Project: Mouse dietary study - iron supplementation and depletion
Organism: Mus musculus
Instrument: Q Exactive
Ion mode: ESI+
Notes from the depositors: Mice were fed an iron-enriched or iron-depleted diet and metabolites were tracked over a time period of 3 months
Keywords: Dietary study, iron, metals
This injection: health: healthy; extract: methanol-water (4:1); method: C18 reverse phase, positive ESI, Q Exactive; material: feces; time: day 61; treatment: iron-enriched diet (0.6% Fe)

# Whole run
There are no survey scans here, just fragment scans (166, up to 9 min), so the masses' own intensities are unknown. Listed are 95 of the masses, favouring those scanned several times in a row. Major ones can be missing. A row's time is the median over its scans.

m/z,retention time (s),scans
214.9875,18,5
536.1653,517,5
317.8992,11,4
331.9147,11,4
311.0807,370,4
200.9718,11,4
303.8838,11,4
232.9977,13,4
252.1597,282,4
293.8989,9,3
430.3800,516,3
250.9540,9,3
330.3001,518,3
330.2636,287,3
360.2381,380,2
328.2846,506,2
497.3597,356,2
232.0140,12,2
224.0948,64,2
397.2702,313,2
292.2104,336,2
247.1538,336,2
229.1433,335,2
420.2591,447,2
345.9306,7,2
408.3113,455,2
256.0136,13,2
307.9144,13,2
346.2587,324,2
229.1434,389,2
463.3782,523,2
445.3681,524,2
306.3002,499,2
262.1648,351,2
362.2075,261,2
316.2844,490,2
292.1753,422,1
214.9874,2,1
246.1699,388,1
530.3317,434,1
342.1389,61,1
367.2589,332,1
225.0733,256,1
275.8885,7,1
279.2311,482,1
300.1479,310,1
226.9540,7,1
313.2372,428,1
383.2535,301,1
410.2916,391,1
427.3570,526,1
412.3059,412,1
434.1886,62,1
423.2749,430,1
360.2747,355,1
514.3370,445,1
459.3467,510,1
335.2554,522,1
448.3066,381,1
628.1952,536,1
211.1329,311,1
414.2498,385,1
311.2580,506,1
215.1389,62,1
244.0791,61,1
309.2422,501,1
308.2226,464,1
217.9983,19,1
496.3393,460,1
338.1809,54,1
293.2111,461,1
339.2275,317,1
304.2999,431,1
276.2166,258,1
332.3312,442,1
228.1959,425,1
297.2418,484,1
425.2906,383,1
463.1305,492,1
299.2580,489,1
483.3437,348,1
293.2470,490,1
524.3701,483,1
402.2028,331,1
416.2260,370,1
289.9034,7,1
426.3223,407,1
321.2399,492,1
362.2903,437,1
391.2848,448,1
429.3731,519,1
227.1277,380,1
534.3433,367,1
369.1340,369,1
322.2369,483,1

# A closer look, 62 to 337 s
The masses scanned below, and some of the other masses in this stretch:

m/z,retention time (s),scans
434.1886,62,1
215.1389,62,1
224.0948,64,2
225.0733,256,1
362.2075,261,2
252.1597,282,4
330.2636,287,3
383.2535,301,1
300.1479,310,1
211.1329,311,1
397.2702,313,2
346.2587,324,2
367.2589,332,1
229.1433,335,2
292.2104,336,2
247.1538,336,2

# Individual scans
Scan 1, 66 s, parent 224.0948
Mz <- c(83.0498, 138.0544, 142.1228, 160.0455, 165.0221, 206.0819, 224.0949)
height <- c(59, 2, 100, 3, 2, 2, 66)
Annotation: Formula C8H17NO4S ([M+H]+), rings plus double bonds: 1. No structure assigned.
Peak formulas, by exact mass: 83.0498 C5H7O+ | 142.1228 C8H16NO+ (H2O3S lost) | 224.0949 precursor

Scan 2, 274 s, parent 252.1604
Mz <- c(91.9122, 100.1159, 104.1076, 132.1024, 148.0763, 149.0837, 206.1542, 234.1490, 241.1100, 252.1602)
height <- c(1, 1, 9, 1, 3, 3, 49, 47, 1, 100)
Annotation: Likely formula C14H21NO3 ([M+H]+, ion C14H22NO3+). (p = 0.92).
Peak formulas, by exact mass: 104.1076 C5H14NO+ | 148.0763 C9H10NO+ | 206.1542 C13H20NO+ (CH2O2 lost) | 234.1490 C14H20NO2+ (H2O lost) | 252.1602 precursor
Possible structures for C14H21NO3 [M+H]+ (probability): CC(C)CC(NCCc1ccc(O)cc1)C(=O)O (0.10) | 8-(5-hydroxy-6-methyl-2-pyridinyl)octanoic acid, Cc1nc(CCCCCCCC(=O)O)ccc1O (0.06) | 2-[(2-hydroxy-2-phenylethyl)amino]-4-methylpentanoic acid, CC(C)CC(NCC(O)c1ccccc1)C(=O)O (0.05) | something else (0.79)

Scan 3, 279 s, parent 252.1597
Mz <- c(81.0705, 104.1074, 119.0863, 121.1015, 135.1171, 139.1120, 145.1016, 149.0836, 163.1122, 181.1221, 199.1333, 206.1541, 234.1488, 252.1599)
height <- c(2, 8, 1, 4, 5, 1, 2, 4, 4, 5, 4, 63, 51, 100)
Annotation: Likely formula C14H21NO3 ([M+H]+, ion C14H22NO3+). (p = 0.90).
Peak formulas, by exact mass: 104.1074 C5H14NO+ | 121.1015 C9H13+ | 135.1171 C10H15+ | 163.1122 C11H15O+ (C3H7NO2 lost) | 181.1221 C11H17O2+ (C3H5NO lost) | 199.1333 C11H19O3+ (C3H3N lost) | 206.1541 C13H20NO+ (CH2O2 lost) | 234.1488 C14H20NO2+ (H2O lost) | 252.1599 precursor
Possible structures for C14H21NO3 [M+H]+ (probability): CC(C)CC(NCCc1ccc(O)cc1)C(=O)O (0.10) | 8-(5-hydroxy-6-methyl-2-pyridinyl)octanoic acid, Cc1nc(CCCCCCCC(=O)O)ccc1O (0.06) | 2-[(2-hydroxy-2-phenylethyl)amino]-4-methylpentanoic acid, CC(C)CC(NCC(O)c1ccccc1)C(=O)O (0.05) | something else (0.79)

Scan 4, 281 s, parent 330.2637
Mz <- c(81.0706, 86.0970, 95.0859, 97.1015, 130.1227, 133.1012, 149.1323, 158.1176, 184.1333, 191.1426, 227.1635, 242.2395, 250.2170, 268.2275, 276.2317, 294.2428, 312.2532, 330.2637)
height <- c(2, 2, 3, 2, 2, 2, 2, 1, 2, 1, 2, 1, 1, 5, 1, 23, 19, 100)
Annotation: Likely formula C18H35NO4 ([M+H]+, ion C18H36NO4+). (p = 0.83).
Peak formulas, by exact mass: 81.0706 C6H9+ | 86.0970 C5H12N+ | 95.0859 C7H11+ | 97.1015 C7H13+ | 130.1227 C7H16NO+ | 133.1012 C10H13+ | 149.1323 C11H17+ | 158.1176 C8H16NO2+ | 184.1333 C10H18NO2+ | 227.1635 C13H23O3+ | 250.2170 C16H28NO+ | 268.2275 C16H30NO2+ (C2H6O2 lost) | 276.2317 C18H30NO+ (3 H2O lost) | 294.2428 C18H32NO2+ (2 H2O lost) | 312.2532 C18H34NO3+ (H2O lost) | 330.2637 precursor

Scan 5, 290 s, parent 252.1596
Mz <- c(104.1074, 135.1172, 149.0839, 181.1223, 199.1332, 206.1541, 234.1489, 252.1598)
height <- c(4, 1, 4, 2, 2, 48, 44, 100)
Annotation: Likely formula C14H21NO3 ([M+H]+, ion C14H22NO3+). (p = 0.92).
Peak formulas, by exact mass: 104.1074 C5H14NO+ | 206.1541 C13H20NO+ (CH2O2 lost) | 234.1489 C14H20NO2+ (H2O lost) | 252.1598 precursor
Possible structures for C14H21NO3 [M+H]+ (probability): CC(C)CC(NCCc1ccc(O)cc1)C(=O)O (0.10) | 8-(5-hydroxy-6-methyl-2-pyridinyl)octanoic acid, Cc1nc(CCCCCCCC(=O)O)ccc1O (0.06) | 2-[(2-hydroxy-2-phenylethyl)amino]-4-methylpentanoic acid, CC(C)CC(NCC(O)c1ccccc1)C(=O)O (0.05) | something else (0.79)

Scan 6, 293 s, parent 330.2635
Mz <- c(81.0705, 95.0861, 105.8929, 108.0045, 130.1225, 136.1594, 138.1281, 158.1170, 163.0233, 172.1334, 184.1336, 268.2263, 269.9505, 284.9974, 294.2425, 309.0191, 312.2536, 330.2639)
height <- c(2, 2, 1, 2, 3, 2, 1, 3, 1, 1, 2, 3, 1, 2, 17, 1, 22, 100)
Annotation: Likely formula C18H35NO4 ([M+H]+, ion C18H36NO4+). (p = 0.81).
Peak formulas, by exact mass: 81.0705 C6H9+ | 95.0861 C7H11+ | 130.1225 C7H16NO+ | 138.1281 C9H16N+ | 158.1170 C8H16NO2+ | 172.1334 C9H18NO2+ | 184.1336 C10H18NO2+ | 268.2263 C16H30NO2+ (C2H6O2 lost) | 294.2425 C18H32NO2+ (2 H2O lost) | 312.2536 C18H34NO3+ (H2O lost) | 330.2639 precursor

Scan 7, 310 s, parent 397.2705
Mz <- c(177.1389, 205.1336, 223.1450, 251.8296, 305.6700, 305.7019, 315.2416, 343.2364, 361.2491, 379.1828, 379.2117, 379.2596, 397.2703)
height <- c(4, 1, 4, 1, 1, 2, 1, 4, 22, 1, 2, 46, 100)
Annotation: Ion formula C21H37N2O5+; adduct and structure open. (p = 0.93).
Peak formulas, by exact mass: 177.1389 C11H17N2+ | 223.1450 C12H19N2O2+ | 361.2491 C21H33N2O3+ (2 H2O lost) | 379.2596 C21H35N2O4+ (H2O lost) | 397.2703 precursor

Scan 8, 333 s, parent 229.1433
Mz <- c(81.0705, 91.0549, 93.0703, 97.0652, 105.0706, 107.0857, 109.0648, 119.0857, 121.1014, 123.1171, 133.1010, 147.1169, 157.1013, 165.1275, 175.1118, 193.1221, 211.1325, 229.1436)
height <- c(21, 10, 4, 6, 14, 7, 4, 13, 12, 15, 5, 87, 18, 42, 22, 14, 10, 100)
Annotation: C12H20O4, [M+H]+: FA 12:2;O2 or an isomer (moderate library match). Compound class: fatty acid.
Peak formulas, by exact mass: 81.0705 C6H9+ | 91.0549 C7H7+ | 93.0703 C7H9+ | 97.0652 C6H9O+ | 105.0706 C8H9+ | 107.0857 C8H11+ | 109.0648 C7H9O+ | 119.0857 C9H11+ | 121.1014 C9H13+ | 123.1171 C9H15+ | 133.1010 C10H13+ | 147.1169 C11H15+ | 157.1013 C12H13+ | 165.1275 C11H17O+ (CH2O2 + H2O lost) | 175.1118 C12H15O+ (3 H2O lost) | 193.1221 C12H17O2+ (2 H2O lost) | 229.1436 precursor

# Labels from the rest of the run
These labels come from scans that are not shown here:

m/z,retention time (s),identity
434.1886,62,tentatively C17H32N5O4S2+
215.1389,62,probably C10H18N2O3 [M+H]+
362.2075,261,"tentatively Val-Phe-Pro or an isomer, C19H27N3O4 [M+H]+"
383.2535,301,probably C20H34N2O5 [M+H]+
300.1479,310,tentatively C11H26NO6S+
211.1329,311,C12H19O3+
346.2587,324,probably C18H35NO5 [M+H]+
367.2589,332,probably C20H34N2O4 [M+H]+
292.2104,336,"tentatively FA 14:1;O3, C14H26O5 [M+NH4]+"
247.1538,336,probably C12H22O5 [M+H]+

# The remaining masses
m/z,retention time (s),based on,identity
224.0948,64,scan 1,probably C8H17NO4S [M+H]+
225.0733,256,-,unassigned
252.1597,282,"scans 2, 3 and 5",probably C14H21NO3 [M+H]+
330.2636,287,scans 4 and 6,probably C18H35NO4 [M+H]+
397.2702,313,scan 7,C21H37N2O5+
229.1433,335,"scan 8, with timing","tentatively FA 12:2;O2 or an isomer, C12H20O4 [M+H]+, though it may just be [M+H-H2O]+ of the molecule that gives 247.1538 (C12H22O5)"